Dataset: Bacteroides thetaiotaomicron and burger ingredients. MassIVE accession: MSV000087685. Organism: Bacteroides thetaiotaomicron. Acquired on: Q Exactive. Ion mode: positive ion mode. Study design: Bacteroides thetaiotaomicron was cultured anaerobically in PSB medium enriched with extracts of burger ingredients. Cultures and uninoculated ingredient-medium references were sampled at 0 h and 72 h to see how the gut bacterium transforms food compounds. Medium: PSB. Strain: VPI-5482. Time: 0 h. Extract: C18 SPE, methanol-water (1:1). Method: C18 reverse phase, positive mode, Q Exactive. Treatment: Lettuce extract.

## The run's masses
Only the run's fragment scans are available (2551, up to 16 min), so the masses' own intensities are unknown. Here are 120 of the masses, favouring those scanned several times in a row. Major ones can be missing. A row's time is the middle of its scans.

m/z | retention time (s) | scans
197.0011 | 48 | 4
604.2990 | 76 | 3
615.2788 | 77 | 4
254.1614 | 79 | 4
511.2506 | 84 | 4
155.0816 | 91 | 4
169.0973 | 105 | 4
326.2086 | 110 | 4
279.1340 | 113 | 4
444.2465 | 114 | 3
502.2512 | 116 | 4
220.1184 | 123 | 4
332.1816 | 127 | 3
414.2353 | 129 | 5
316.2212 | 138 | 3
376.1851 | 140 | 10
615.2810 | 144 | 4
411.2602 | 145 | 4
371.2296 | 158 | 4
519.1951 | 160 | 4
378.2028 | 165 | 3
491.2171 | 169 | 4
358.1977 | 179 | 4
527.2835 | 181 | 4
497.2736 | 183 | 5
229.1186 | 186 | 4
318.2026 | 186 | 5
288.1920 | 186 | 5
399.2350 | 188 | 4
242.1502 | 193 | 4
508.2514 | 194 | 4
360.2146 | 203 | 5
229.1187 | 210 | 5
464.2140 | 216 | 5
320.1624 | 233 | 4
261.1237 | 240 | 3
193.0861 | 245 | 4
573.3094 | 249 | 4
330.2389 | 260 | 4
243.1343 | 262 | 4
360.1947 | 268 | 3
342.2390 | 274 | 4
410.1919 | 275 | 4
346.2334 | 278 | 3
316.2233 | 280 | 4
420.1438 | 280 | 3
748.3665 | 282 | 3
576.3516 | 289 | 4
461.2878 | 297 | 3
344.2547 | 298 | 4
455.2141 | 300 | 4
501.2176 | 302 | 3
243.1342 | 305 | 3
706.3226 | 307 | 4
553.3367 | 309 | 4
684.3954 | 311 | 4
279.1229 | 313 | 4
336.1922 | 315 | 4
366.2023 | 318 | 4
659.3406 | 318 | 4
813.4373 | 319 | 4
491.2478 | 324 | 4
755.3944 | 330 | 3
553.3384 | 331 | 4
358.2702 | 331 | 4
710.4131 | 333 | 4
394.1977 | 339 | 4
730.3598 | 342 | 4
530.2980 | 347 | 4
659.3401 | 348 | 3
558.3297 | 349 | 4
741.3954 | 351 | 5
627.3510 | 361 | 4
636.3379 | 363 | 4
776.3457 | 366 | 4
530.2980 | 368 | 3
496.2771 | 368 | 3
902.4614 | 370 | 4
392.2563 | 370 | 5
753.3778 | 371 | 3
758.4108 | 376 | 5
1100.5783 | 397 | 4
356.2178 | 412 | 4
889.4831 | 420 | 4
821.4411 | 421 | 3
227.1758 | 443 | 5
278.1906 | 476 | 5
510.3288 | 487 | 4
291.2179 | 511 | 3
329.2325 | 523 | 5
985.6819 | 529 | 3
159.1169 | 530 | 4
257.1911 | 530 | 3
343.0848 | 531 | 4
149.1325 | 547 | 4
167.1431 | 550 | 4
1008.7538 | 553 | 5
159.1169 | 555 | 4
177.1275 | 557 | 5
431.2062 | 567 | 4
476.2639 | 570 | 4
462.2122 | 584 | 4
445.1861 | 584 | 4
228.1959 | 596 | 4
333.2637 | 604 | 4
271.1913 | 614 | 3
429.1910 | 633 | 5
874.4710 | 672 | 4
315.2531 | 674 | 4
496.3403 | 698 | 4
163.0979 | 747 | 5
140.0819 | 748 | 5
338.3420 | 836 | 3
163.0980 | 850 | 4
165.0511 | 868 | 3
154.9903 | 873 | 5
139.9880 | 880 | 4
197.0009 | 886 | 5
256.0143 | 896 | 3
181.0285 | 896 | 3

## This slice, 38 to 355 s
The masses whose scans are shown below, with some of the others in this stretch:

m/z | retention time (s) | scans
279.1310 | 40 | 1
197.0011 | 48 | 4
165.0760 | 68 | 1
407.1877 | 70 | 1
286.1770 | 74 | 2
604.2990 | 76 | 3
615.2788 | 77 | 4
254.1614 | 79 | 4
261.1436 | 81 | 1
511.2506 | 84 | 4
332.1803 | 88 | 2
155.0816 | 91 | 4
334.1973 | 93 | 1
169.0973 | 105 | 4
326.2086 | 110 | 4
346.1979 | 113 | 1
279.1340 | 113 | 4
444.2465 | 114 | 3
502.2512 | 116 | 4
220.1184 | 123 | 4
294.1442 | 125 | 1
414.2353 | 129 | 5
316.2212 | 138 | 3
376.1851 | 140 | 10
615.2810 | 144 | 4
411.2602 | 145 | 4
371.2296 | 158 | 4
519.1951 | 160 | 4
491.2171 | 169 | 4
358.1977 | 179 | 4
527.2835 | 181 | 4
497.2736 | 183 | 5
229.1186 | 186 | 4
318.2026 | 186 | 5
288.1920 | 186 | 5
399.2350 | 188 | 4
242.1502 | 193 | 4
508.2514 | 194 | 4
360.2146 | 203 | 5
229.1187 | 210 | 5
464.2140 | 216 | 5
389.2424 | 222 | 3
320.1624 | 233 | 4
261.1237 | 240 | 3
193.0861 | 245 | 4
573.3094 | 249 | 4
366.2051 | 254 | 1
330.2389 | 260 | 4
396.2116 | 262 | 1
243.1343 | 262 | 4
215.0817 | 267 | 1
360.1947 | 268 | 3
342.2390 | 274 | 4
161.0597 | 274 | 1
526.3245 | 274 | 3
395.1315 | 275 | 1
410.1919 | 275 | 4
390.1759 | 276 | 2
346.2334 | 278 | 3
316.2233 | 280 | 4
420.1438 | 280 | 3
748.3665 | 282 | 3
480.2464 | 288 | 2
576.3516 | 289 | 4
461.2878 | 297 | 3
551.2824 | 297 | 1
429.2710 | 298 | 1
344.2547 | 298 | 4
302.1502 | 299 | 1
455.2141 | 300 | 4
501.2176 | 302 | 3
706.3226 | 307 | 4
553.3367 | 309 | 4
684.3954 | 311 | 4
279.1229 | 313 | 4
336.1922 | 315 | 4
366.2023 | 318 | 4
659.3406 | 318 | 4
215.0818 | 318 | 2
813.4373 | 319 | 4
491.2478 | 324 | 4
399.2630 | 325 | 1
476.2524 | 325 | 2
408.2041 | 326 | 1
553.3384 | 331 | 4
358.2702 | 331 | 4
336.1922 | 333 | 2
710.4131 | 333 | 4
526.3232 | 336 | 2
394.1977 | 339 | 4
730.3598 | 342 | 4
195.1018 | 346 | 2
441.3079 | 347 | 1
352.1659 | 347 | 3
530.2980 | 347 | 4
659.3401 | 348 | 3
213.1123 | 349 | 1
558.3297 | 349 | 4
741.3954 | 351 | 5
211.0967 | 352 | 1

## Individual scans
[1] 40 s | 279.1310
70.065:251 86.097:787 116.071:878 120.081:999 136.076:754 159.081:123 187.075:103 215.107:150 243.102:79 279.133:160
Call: Low-mass fragments fit 136.076 C8H10NO+, 120.081 C8H10N+, 116.071 C5H10NO2+, 86.097 C5H12N+, 70.065 C4H8N+. Often a marker: 136.076 (tyrosine immonium), 120.081 (phenylalanine immonium), 86.097 (leucine or isoleucine immonium); isomers are possible.

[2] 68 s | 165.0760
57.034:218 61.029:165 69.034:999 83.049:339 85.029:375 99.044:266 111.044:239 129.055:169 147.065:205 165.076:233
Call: The ion is C6H13O5+. Estimated probability 1.00. Class: Organooxygen compounds.
Peaks: 57.034 = C3H5O+ (C3H8O4 lost); 61.029 = C2H5O2+ (C4H8O3 lost); 69.034 = C4H5O+; 83.049 = C5H7O+; 85.029 = C4H5O2+; 99.044 = C5H7O2+; 111.044 = C6H7O2+ (3 H2O lost); 129.055 = C6H9O3+ (2 H2O lost); 147.065 = C6H11O4+ (H2O lost); 165.076 = C6H13O5+ (precursor)

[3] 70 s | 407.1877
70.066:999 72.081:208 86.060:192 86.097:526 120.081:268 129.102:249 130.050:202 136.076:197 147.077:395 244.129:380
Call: Low-mass fragments fit 147.077 C5H11N2O3+, 136.076 C8H10NO+, 130.050 C5H8NO3+, 129.102 C6H13N2O+, 120.081 C8H10N+, 86.097 C5H12N+, 86.060 C4H8NO+, 72.081 C4H10N+, 70.066 C4H8N+. Often a marker: 136.076 (tyrosine immonium), 120.081 (phenylalanine immonium), 86.097 (leucine or isoleucine immonium); isomers are possible.

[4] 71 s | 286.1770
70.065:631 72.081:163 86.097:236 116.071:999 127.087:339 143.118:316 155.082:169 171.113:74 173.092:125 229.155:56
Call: Tentatively Ala-Val-Pro, CC(N)C(=O)NC(C(=O)N1CCCC1C(=O)O)C(C)C or a related isomer (C13H23N3O4, [M+H]+). Estimated probability 0.52. Class: Carboxylic acids and derivatives.
Structure candidates for C13H23N3O4 [M+H]+, most likely first: 0.31 Ala-Val-Pro, CC(N)C(=O)NC(C(=O)N1CCCC1C(=O)O)C(C)C; 0.04 Val-Ala-Pro, CC(NC(=O)C(N)C(C)C)C(=O)N1CCCC1C(=O)O; 0.04 CC(C)CC(N)C(=O)NCC(=O)N1CCCC1C(=O)O; 0.61 not listed
Peaks: 70.065 = C4H8N+; 72.081 = C4H10N+; 86.097 = C5H12N+; 116.071 = C5H10NO2+ (C8H14N2O2 lost); 127.087 = C6H11N2O+ (C7H13NO3 lost); 143.118 = C7H15N2O+ (C6H9NO3 lost); 155.082 = C7H11N2O2+ (C6H13NO2 lost); 171.113 = C8H15N2O2+ (C5H9NO2 lost); 173.092 = C7H13N2O3+ (C6H11NO lost); 229.155 = C11H21N2O3+ (C2H3NO lost)

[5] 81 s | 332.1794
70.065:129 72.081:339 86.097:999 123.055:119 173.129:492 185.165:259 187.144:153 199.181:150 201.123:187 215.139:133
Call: Low-mass fragments fit 173.129 C8H17N2O2+, 123.055 C6H7N2O+, 86.097 C5H12N+, 72.081 C4H10N+, 70.065 C4H8N+. Often a marker: 86.097 (leucine or isoleucine immonium); isomers are possible.

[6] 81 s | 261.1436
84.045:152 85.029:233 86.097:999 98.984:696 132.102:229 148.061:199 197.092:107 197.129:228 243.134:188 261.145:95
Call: Ion formula probably C11H21N2O5+. Estimated probability 0.78. Class: Carboxylic acids and derivatives.
Peaks: 84.045 = C4H6NO+ (C7H15NO4 lost); 85.029 = C4H5O2+ (C7H16N2O3 lost); 86.097 = C5H12N+ (C6H9NO5 lost); 132.102 = C6H14NO2+ (C5H7NO3 lost); 148.061 = C5H10NO4+ (C6H11NO lost); 197.092 = C9H13N2O3+; 197.129 = C10H17N2O2+ (CH2O2 + H2O lost); 243.134 = C11H19N2O4+ (H2O lost); 261.145 = C11H21N2O5+ (precursor)

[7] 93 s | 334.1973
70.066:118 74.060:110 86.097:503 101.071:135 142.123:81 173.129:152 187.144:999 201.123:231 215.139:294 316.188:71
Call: Tentatively Leu-Thr-Thr, CC(C)CC(N)C(=O)NC(C(=O)NC(C(=O)O)C(C)O)C(C)O or a related isomer (C14H27N3O6, [M+H]+). Estimated probability 0.51.
Structure candidates for C14H27N3O6 [M+H]+, most likely first: 0.28 Leu-Thr-Thr, CC(C)CC(N)C(=O)NC(C(=O)NC(C(=O)O)C(C)O)C(C)O; 0.08 Ile-Thr-Thr, CCC(C)C(N)C(=O)NC(C(=O)NC(C(=O)O)C(C)O)C(C)O; 0.64 not listed
Peaks: 70.066 = C4H8N+; 74.060 = C3H8NO+; 86.097 = C5H12N+; 101.071 = C4H9N2O+; 142.123 = C8H16NO+ (C6H12N2O5 lost); 173.129 = C8H17N2O2+ (C6H11NO4 lost); 187.144 = C9H19N2O2+ (C5H9NO4 lost); 201.123 = C9H17N2O3+ (C5H11NO3 lost); 215.139 = C10H19N2O3+ (C4H9NO3 lost); 316.188 = C14H26N3O5+ (H2O lost)

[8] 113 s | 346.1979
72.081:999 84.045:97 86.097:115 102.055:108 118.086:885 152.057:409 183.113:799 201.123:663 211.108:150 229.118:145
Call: Tentatively Glu-Val-Val, CC(C)C(NC(=O)C(NC(=O)C(N)CCC(=O)O)C(C)C)C(=O)O or a related isomer (C15H27N3O6, [M+H]+). Estimated probability 0.59. Class: Polypeptides.
Peaks: 72.081 = C4H10N+; 84.045 = C4H6NO+; 86.097 = C5H12N+; 102.055 = C4H8NO2+; 118.086 = C5H12NO2+; 183.113 = C9H15N2O2+ (C6H13NO4 lost); 201.123 = C9H17N2O3+ (C6H11NO3 lost); 211.108 = C10H15N2O3+ (C5H13NO3 lost); 229.118 = C10H17N2O4+ (C5H11NO2 lost)

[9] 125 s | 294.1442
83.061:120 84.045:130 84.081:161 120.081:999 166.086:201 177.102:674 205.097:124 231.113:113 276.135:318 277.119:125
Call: Tentatively Gln-Phe, NC(=O)CCC(N)C(=O)NC(Cc1ccccc1)C(=O)O or a related isomer (C14H19N3O4, [M+H]+). Estimated probability 0.52. Class: Carboxylic acids and derivatives.
Structure candidates for C14H19N3O4 [M+H]+, most likely first: 0.42 Gln-Phe, NC(=O)CCC(N)C(=O)NC(Cc1ccccc1)C(=O)O; 0.03 Phe-Gln, NC(=O)CCC(NC(=O)C(N)Cc1ccccc1)C(=O)O; 0.55 not listed
Peaks: 83.061 = C4H7N2+; 84.045 = C4H6NO+; 84.081 = C5H10N+; 120.081 = C8H10N+ (C6H10N2O4 lost); 166.086 = C9H12NO2+ (C5H8N2O2 lost); 177.102 = C10H13N2O+ (C4H7NO3 lost); 205.097 = C11H13N2O2+ (C3H7NO2 lost); 231.113 = C13H15N2O2+ (CH5NO2 lost); 276.135 = C14H18N3O3+ (H2O lost); 277.119 = C14H17N2O4+ (NH3 lost)

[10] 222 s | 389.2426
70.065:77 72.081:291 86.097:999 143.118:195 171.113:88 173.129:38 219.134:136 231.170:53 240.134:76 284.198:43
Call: Formula candidates: C22H33N2O4+ 0.14. Low-mass fragments fit 171.113 C8H15N2O2+, 143.118 C7H15N2O+, 86.097 C5H12N+, 72.081 C4H10N+, 70.065 C4H8N+. Often a marker: 86.097 (leucine or isoleucine immonium); isomers are possible.

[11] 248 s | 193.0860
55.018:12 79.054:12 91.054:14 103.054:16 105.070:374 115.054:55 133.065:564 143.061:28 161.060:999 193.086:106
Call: The ion is C11H13O3+. Estimated probability 1.00. Class: Phenols.
Peaks: 105.070 = C8H9+ (C3H4O3 lost); 115.054 = C9H7+ (C2H6O3 lost); 133.065 = C9H9O+ (C2H4O2 lost); 161.060 = C10H9O2+ (CH4O lost); 193.086 = C11H13O3+ (precursor)

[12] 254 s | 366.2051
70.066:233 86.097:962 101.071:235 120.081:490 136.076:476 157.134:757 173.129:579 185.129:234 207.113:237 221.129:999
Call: Low-mass fragments fit 173.129 C8H17N2O2+, 157.134 C8H17N2O+, 136.076 C8H10NO+, 120.081 C8H10N+, 101.071 C4H9N2O+, 86.097 C5H12N+, 70.066 C4H8N+. Often a marker: 136.076 (tyrosine immonium), 120.081 (phenylalanine immonium), 86.097 (leucine or isoleucine immonium); isomers are possible.

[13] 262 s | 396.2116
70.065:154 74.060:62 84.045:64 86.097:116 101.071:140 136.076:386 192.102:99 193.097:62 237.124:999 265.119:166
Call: Tentatively Thr-Tyr-Ile, CCC(C)C(NC(=O)C(Cc1ccc(O)cc1)NC(=O)C(N)C(C)O)C(=O)O or a related isomer (C19H29N3O6, [M+H]+). Estimated probability 0.52.
Peaks: 70.065 = C4H8N+; 74.060 = C3H8NO+; 84.045 = C4H6NO+; 86.097 = C5H12N+; 101.071 = C4H9N2O+; 136.076 = C8H10NO+; 192.102 = C11H14NO2+; 193.097 = C10H13N2O2+; 237.124 = C12H17N2O3+ (C7H13NO3 lost); 265.119 = C13H17N2O4+ (C6H13NO2 lost)

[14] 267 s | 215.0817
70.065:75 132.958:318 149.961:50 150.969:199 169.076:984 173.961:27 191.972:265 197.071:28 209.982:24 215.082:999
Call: C12H11N2O2+; most likely C12H10N2O2 as [M+H]+. No structure assigned. Estimated probability 0.94.
Structure candidates for C12H10N2O2 [M+H]+, most likely first: 0.46 4,9-dihydro-3H-pyrido[3,4-b]indole-3-carboxylic acid, O=C(O)C1Cc2c([nH]c3ccccc23)C=N1; 0.04 2,3-dihydro-1H-perimidine-2-carboxylic acid, O=C(O)C1Nc2cccc3cccc(c23)N1; 0.50 not listed
Peaks: 169.076 = C11H9N2+ (CH2O2 lost); 215.082 = C12H11N2O2+ (precursor)

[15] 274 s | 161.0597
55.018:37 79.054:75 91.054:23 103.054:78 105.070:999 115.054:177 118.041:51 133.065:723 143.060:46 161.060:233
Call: The ion is C10H9O2+. Estimated probability 1.00.
Peaks: 79.054 = C6H7+ (C4H2O2 lost); 103.054 = C8H7+ (C2H2O2 lost); 105.070 = C8H9+ (C2O2 lost); 115.054 = C9H7+ (CH2O2 lost); 133.065 = C9H9O+ (CO lost); 161.060 = C10H9O2+ (precursor)

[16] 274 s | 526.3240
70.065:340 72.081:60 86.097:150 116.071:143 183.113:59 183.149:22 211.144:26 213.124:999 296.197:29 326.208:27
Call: The ion is C25H44N5O7+. Estimated probability 0.97. Class: Polypeptides.
Peaks: 70.065 = C4H8N+; 72.081 = C4H10N+; 86.097 = C5H12N+; 116.071 = C5H10NO2+; 183.113 = C9H15N2O2+; 213.124 = C10H17N2O3+

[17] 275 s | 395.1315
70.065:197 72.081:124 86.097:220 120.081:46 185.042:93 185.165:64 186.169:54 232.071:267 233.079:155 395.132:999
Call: Losses from the precursor: C6H10O5 to 233.079. Low-mass fragments fit 120.081 C8H10N+, 86.097 C5H12N+, 72.081 C4H10N+, 70.065 C4H8N+. Often a marker: 120.081 (phenylalanine immonium), 86.097 (leucine or isoleucine immonium), 70.065 (proline immonium); isomers are possible.

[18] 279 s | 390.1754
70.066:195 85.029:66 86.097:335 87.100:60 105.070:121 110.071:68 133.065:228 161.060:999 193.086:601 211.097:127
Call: The ion is C17H28NO9+. Estimated probability 1.00. Class: Organooxygen compounds.
Peaks: 85.029 = C4H5O2+; 105.070 = C8H9+; 133.065 = C9H9O+; 161.060 = C10H9O2+; 193.086 = C11H13O3+ (C6H15NO6 lost); 211.097 = C11H15O4+ (C6H13NO5 lost)

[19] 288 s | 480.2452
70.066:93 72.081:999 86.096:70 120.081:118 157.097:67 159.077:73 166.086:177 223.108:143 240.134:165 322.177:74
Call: C22H34N5O7+; most likely C22H33N5O7 as [M+H]+. No structure assigned. Estimated probability 0.98. Class: Polypeptides.
Structure candidates for C22H33N5O7 [M+H]+, most likely first: 0.13 CC(N)C(=O)NC(CO)C(=O)NC(C(=O)NCC(=O)NC(Cc1ccccc1)C(=O)O)C(C)C (in silico); 0.87 not listed
Peaks: 70.066 = C4H8N+; 72.081 = C4H10N+; 86.096 = C5H12N+; 120.081 = C8H10N+; 157.097 = C7H13N2O2+; 159.077 = C6H11N2O3+; 166.086 = C9H12NO2+; 223.108 = C11H15N2O3+; 240.134 = C11H18N3O3+; 322.177 = C16H24N3O4+ (C6H10N2O3 lost)

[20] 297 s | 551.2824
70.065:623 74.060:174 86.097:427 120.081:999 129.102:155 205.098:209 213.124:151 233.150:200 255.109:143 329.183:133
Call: C25H39N6O8+; most likely C25H38N6O8 as [M+H]+. No structure assigned. Estimated probability 0.96. Class: Polypeptides.
Structure candidates for C25H38N6O8 [M+H]+, most likely first: 0.15 CC(C)CC(NC(=O)C(NC(=O)CNC(=O)CNC(=O)CNC(=O)C(N)Cc1ccccc1)C(C)O)C(=O)O (in silico); 0.85 not listed
Peaks: 70.065 = C4H8N+; 74.060 = C3H8NO+; 86.097 = C5H12N+; 120.081 = C8H10N+; 129.102 = C6H13N2O+; 205.098 = C11H13N2O2+; 213.124 = C10H17N2O3+; 255.109 = C10H15N4O4+; 329.183 = C14H25N4O5+

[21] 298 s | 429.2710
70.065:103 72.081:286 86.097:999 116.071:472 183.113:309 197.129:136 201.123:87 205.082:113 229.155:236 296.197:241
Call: C20H37N4O6+; most likely C20H36N4O6 as [M+H]+. No structure assigned. Estimated probability 0.99.
Peaks: 70.065 = C4H8N+; 72.081 = C4H10N+; 86.097 = C5H12N+; 116.071 = C5H10NO2+; 183.113 = C9H15N2O2+; 197.129 = C10H17N2O2+; 201.123 = C9H17N2O3+; 205.082 = C7H13N2O5+; 229.155 = C11H21N2O3+; 296.197 = C15H26N3O3+ (C5H11NO3 lost)

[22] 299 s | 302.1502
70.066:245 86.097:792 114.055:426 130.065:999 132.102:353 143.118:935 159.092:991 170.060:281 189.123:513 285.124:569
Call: The ion is C16H20N3O3+. Estimated probability 1.00. Class: Carboxylic acids and derivatives.
Peaks: 70.066 = C4H8N+; 86.097 = C5H12N+; 114.055 = C5H8NO2+ (C11H12N2O lost); 130.065 = C9H8N+ (C7H12N2O3 lost); 132.102 = C6H14NO2+ (C10H6N2O lost); 143.118 = C7H15N2O+ (C9H5NO2 lost); 159.092 = C10H11N2+ (C6H9NO3 lost); 170.060 = C11H8NO+ (C5H12N2O2 lost); 285.124 = C16H17N2O3+ (NH3 lost)

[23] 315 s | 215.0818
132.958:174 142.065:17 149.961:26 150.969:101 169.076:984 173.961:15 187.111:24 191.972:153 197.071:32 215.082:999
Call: C12H11N2O2+; most likely C12H10N2O2 as [M+H]+. No structure assigned. Estimated probability 0.94.
Structure candidates for C12H10N2O2 [M+H]+, most likely first: 0.46 4,9-dihydro-3H-pyrido[3,4-b]indole-3-carboxylic acid, O=C(O)C1Cc2c([nH]c3ccccc23)C=N1; 0.04 2,3-dihydro-1H-perimidine-2-carboxylic acid, O=C(O)C1Nc2cccc3cccc(c23)N1; 0.50 not listed
Peaks: 169.076 = C11H9N2+ (CH2O2 lost); 215.082 = C12H11N2O2+ (precursor)

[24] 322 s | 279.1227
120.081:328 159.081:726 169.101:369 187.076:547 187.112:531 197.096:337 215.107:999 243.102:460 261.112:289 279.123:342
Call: [M+H]+, C15H18O5, CC1=C2C(=O)C=C(CO)C2C2OC(=O)C(C)C2C(O)C1, 11-B,13-Dihydro-lactucin [level 2]. Class: Organoheterocyclic compounds / Lactones.
Peaks: 159.081 = C11H11O+ (C4H8O4 lost); 169.101 = C13H13+ (C2H6O5 lost); 187.076 = C12H11O2+ (C3H8O3 lost); 187.112 = C13H15O+ (C2H4O4 lost); 197.096 = C14H13O+; 215.107 = C14H15O2+ (CH2O2 + H2O lost); 243.102 = C15H15O3+ (2 H2O lost); 261.112 = C15H17O4+ (H2O lost); 279.123 = C15H19O5+ (precursor)

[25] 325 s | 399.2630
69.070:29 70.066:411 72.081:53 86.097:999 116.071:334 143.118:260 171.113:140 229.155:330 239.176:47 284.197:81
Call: Formula candidates: C24H35N2O3+ 0.15. Low-mass fragments fit 171.113 C8H15N2O2+, 143.118 C7H15N2O+, 116.071 C5H10NO2+, 86.097 C5H12N+, 72.081 C4H10N+, 70.066 C4H8N+. Often a marker: 86.097 (leucine or isoleucine immonium), 70.066 (proline immonium); isomers are possible.

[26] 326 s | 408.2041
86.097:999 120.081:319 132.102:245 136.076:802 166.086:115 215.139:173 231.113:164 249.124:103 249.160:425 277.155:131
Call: Formula candidates: C20H31N3O4P+ 0.54. The first would be C20H30N3O4P as [M+H]+. Under C20H31N3O4P+: assigned product ions: 136.076 C8H10NO+, 120.081 C8H10N+, 86.097 C5H12N+.

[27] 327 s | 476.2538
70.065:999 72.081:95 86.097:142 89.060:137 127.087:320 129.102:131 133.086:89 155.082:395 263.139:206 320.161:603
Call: Formula candidates: C28H34N3O4+ 0.25. Low-mass fragments fit 155.082 C7H11N2O2+, 133.086 C6H13O3+, 129.102 C6H13N2O+, 127.087 C6H11N2O+, 89.060 C4H9O2+, 86.097 C5H12N+, 72.081 C4H10N+, 70.065 C4H8N+. Often a marker: 70.065 (proline immonium); isomers are possible.

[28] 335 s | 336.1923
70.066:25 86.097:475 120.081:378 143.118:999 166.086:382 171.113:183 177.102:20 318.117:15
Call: C17H26N3O4+; most likely C17H25N3O4 as [M+H]+. No structure assigned. Estimated probability 1.00.
Structure candidates for C17H25N3O4 [M+H]+, most likely first: 0.20 Gly-Leu-Phe, CC(C)CC(NC(=O)CN)C(=O)NC(Cc1ccccc1)C(=O)O; 0.05 Leu-Gly-Phe, CC(C)CC(N)C(=O)NCC(=O)NC(Cc1ccccc1)C(=O)O; 0.04 Val-Ala-Phe, CC(NC(=O)C(N)C(C)C)C(=O)NC(Cc1ccccc1)C(=O)O; 0.71 not listed
Peaks: 86.097 = C5H12N+; 120.081 = C8H10N+; 143.118 = C7H15N2O+ (C10H11NO3 lost); 166.086 = C9H12NO2+ (C8H14N2O2 lost); 171.113 = C8H15N2O2+ (C9H11NO2 lost)

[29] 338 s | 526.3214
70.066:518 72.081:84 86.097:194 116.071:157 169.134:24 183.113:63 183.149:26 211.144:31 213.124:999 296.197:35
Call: C25H44N5O7+; most likely C25H43N5O7 as [M+H]+. No structure assigned. Estimated probability 0.97. Class: Polypeptides.
Structure candidates for C25H43N5O7 [M+H]+, most likely first: 0.09 CCC(C)C(NC(=O)C(CO)NC(=O)C(N)CC(C)C)C(=O)N1CCCC1C(=O)N1CCCC1C(=O)O; 0.08 CC(C)CC(NC(=O)C(NC(=O)C(N)C(C)C)C(C)O)C(=O)N1CCCC1C(=O)N1CCCC1C(=O)O (in silico); 0.83 not listed
Peaks: 70.066 = C4H8N+; 72.081 = C4H10N+; 86.097 = C5H12N+; 116.071 = C5H10NO2+; 183.113 = C9H15N2O2+; 213.124 = C10H17N2O3+

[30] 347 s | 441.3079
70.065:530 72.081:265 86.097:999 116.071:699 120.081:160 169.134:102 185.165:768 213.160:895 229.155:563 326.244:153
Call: C22H41N4O5+; most likely C22H40N4O5 as [M+H]+. No structure assigned. Estimated probability 1.00.
Peaks: 70.065 = C4H8N+; 72.081 = C4H10N+; 86.097 = C5H12N+; 116.071 = C5H10NO2+; 120.081 = C8H10N+; 169.134 = C9H17N2O+; 185.165 = C10H21N2O+; 213.160 = C11H21N2O2+; 229.155 = C11H21N2O3+; 326.244 = C17H32N3O3+ (C5H9NO2 lost)

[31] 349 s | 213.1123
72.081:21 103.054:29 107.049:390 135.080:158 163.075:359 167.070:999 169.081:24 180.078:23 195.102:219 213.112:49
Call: The ion is C11H17O4+. Estimated probability 1.00. Class: Phenols.
Peaks: 107.049 = C7H7O+ (C4H10O3 lost); 135.080 = C9H11O+ (C2H6O3 lost); 163.075 = C10H11O2+; 167.070 = C9H11O3+ (C2H6O lost); 195.102 = C11H15O3+ (H2O lost); 213.112 = C11H17O4+ (precursor)

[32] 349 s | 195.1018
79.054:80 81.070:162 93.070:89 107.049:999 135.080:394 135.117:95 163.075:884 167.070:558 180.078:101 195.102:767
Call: The ion is C11H15O3+. Estimated probability 1.00.
Peaks: 79.054 = C6H7+ (C5H8O3 lost); 81.070 = C6H9+ (C5H6O3 lost); 93.070 = C7H9+ (C4H6O3 lost); 107.049 = C7H7O+ (C4H8O2 lost); 135.080 = C9H11O+ (C2H4O2 lost); 163.075 = C10H11O2+ (CH4O lost); 167.070 = C9H11O3+ (C2H4 lost); 180.078 = C10H12O3+•; 195.102 = C11H15O3+ (precursor)

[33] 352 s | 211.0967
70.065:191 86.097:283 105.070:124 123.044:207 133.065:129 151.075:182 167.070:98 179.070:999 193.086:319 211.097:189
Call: Best formula C11H14O4 as [M+H]+; not identified further.
Peaks: 105.070 = C8H9+ (C3H6O4 lost); 123.044 = C7H7O2+ (C4H8O2 lost); 133.065 = C9H9O+ (C2H6O3 lost); 151.075 = C9H11O2+ (C2H4O2 lost); 167.070 = C9H11O3+ (C2H4O lost); 179.070 = C10H11O3+ (CH4O lost); 193.086 = C11H13O3+ (H2O lost); 211.097 = C11H15O4+ (precursor)

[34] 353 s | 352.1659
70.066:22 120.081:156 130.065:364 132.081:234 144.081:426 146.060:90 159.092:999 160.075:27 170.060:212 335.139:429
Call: [M+H]+ of Trp-Phe (C20H21N3O3); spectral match. NC(Cc1c[nH]c2ccccc12)C(=O)NC(Cc1ccccc1)C(=O)O. Belongs to Organic acids and derivatives > Carboxylic acids and derivatives.
Peaks: 120.081 = C8H10N+ phenylalanine immonium; 130.065 = C9H8N+ indolylmethyl (quinolinium); 132.081 = C9H10N+ (*Cc1c[nH]c2ccccc12); 144.081 = C10H10N+; 146.060 = C9H8NO+; 159.092 = C10H11N2+ tryptophan immonium; 160.075 = C10H10NO+ (C10H12N2O2 lost); 170.060 = C11H8NO+ (C9H14N2O2 lost); 335.139 = C20H19N2O3+ (NH3 lost)

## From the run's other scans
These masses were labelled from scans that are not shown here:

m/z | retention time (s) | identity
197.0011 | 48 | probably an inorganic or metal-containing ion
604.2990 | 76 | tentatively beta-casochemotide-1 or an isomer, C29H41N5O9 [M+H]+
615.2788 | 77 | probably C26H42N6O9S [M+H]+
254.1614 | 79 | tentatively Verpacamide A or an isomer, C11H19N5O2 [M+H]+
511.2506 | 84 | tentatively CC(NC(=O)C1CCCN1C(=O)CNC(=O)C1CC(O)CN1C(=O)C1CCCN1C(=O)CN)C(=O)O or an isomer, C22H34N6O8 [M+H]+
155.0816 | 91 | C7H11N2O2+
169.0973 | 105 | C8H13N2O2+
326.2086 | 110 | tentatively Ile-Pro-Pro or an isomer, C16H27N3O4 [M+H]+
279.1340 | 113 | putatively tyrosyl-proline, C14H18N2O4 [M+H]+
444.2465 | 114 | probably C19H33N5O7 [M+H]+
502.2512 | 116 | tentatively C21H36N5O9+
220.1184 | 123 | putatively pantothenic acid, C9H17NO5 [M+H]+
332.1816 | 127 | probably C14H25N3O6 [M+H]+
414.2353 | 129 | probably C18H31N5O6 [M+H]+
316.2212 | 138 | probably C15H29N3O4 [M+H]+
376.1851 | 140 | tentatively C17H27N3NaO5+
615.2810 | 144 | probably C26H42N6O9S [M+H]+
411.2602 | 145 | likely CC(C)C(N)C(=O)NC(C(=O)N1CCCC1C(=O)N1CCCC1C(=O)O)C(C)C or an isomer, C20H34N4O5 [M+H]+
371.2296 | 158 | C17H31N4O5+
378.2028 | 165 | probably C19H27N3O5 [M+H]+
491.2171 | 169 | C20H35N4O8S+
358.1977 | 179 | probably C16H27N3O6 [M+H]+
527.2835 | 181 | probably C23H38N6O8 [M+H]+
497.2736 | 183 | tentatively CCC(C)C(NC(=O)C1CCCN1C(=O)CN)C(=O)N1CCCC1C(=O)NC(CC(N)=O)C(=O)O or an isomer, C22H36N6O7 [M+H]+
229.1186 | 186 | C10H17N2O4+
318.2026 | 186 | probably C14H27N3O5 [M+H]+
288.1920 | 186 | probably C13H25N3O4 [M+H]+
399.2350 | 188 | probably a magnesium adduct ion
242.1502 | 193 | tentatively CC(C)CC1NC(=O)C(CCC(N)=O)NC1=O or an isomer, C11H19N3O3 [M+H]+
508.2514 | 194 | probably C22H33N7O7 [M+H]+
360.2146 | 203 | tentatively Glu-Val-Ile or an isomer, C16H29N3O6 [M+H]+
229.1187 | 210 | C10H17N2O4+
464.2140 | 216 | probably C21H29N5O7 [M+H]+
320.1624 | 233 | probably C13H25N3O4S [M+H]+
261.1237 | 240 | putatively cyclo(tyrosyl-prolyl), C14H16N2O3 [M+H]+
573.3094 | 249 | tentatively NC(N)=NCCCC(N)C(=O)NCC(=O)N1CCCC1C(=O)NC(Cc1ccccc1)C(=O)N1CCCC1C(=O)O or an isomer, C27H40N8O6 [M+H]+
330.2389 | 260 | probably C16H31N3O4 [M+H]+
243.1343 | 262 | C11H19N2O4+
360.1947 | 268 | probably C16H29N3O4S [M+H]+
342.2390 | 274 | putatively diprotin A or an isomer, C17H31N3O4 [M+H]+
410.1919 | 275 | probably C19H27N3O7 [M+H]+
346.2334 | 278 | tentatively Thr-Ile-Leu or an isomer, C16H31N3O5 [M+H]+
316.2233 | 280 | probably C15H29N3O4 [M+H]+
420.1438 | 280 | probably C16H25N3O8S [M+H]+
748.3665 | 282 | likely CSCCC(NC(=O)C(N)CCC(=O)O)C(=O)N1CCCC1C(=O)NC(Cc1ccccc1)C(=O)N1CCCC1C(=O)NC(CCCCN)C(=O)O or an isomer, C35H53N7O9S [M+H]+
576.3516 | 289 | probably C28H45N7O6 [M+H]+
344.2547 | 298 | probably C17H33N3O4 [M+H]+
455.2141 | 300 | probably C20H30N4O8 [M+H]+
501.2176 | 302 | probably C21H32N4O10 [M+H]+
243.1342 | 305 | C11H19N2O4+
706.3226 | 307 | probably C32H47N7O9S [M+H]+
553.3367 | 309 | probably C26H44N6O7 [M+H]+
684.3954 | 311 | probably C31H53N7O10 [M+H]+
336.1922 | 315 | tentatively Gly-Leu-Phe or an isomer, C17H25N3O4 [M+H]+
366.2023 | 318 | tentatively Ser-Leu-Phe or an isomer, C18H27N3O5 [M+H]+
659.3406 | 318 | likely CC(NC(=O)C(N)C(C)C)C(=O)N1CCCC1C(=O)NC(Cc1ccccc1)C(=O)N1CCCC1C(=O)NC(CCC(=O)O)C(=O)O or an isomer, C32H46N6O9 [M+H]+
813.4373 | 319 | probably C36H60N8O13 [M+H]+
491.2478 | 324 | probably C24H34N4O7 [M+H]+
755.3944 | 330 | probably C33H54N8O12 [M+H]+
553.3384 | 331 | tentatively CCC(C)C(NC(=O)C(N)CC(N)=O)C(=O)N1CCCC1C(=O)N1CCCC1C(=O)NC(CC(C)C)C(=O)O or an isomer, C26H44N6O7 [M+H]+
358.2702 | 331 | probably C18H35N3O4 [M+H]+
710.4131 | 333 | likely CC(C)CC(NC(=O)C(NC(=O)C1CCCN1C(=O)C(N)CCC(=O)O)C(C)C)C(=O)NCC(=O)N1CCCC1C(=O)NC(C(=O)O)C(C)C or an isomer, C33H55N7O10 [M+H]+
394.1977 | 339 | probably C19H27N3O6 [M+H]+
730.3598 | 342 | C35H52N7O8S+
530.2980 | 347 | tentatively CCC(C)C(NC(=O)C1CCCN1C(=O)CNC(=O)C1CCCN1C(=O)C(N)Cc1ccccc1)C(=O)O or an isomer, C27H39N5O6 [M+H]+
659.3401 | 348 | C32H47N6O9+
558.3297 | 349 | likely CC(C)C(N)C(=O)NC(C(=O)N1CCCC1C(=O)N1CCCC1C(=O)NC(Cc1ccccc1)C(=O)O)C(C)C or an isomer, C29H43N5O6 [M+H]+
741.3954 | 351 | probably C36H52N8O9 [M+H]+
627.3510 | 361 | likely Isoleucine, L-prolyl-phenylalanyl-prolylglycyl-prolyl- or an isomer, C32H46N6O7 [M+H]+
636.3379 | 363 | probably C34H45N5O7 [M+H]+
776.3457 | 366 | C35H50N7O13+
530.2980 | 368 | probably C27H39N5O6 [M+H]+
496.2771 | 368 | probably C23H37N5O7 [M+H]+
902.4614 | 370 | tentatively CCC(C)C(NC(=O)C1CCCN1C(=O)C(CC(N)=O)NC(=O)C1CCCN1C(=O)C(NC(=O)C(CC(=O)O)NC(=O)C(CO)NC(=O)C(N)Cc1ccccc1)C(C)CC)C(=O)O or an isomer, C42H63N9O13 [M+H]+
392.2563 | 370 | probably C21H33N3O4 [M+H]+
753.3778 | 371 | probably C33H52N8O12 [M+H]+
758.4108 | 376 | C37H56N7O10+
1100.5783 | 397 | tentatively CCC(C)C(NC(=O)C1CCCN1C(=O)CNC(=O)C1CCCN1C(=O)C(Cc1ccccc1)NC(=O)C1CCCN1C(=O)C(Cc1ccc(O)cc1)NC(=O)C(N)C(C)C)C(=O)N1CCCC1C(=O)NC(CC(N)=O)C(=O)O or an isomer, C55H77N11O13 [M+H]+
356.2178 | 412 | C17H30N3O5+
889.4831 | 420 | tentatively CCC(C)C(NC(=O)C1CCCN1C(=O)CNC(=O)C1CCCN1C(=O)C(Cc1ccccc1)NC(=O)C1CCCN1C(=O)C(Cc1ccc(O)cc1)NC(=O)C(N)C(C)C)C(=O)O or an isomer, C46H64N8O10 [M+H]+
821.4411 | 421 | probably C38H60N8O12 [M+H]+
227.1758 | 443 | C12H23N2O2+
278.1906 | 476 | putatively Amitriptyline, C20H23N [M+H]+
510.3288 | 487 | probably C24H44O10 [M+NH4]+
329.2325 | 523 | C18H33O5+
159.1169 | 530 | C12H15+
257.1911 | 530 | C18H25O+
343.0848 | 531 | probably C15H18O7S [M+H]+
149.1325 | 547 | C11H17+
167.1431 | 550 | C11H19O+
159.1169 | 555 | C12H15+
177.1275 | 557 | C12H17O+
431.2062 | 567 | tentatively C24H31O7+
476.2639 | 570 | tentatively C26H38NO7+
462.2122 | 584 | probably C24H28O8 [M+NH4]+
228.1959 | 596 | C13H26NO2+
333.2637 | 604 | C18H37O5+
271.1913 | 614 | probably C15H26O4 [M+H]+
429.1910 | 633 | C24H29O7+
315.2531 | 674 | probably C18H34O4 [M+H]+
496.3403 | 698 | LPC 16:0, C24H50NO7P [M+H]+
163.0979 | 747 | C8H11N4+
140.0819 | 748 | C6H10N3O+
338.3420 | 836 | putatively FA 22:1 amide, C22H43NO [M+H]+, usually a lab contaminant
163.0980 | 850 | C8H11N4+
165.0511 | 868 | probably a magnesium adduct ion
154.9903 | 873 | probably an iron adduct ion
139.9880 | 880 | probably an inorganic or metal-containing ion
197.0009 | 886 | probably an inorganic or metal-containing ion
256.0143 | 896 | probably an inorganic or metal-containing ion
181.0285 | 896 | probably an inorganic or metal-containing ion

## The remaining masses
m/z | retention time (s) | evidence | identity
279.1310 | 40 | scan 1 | unknown
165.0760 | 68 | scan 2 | C6H13O5+
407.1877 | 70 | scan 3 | unknown
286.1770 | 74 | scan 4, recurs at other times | tentatively Ala-Val-Pro or an isomer, C13H23N3O4 [M+H]+ (perhaps background, or a peak's tail)
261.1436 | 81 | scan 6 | tentatively C11H21N2O5+
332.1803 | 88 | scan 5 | unknown
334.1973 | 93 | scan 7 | tentatively Leu-Thr-Thr or an isomer, C14H27N3O6 [M+H]+
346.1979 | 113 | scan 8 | tentatively Glu-Val-Val or an isomer, C15H27N3O6 [M+H]+
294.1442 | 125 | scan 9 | tentatively Gln-Phe or an isomer, C14H19N3O4 [M+H]+
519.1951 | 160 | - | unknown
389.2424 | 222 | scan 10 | unknown
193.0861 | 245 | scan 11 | C11H13O3+
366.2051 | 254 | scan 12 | unknown
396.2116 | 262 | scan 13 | tentatively Thr-Tyr-Ile or an isomer, C19H29N3O6 [M+H]+
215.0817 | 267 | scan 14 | probably C12H10N2O2 [M+H]+
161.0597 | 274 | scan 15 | C10H9O2+
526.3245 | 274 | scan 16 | C25H44N5O7+
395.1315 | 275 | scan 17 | unknown
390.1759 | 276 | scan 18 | C17H28NO9+
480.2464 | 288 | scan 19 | probably C22H33N5O7 [M+H]+
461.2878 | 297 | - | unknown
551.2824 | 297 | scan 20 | probably C25H38N6O8 [M+H]+
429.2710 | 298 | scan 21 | probably C20H36N4O6 [M+H]+
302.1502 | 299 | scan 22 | C16H20N3O3+
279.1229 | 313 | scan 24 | putatively 11-B,13-Dihydro-lactucin, C15H18O5 [M+H]+
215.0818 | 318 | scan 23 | probably C12H10N2O2 [M+H]+
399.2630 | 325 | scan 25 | unknown
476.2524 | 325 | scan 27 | unknown
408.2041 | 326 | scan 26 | unknown
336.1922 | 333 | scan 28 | probably C17H25N3O4 [M+H]+
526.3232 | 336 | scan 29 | probably C25H43N5O7 [M+H]+
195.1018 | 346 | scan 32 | C11H15O3+
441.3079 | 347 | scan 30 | probably C22H40N4O5 [M+H]+
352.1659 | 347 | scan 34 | putatively Trp-Phe, C20H21N3O3 [M+H]+
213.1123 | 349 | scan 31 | C11H17O4+
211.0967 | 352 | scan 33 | probably C11H14O4 [M+H]+
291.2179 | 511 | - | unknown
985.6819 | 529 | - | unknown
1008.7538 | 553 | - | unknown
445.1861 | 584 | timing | probably [M+H]+ of the molecule that gives 462.2122 (C24H28O8)
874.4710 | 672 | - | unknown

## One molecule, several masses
- At 584 s, 2 masses probably come from one molecule, C24H28O8: 462.2122 [M+NH4]+ and 445.1861 [M+H]+.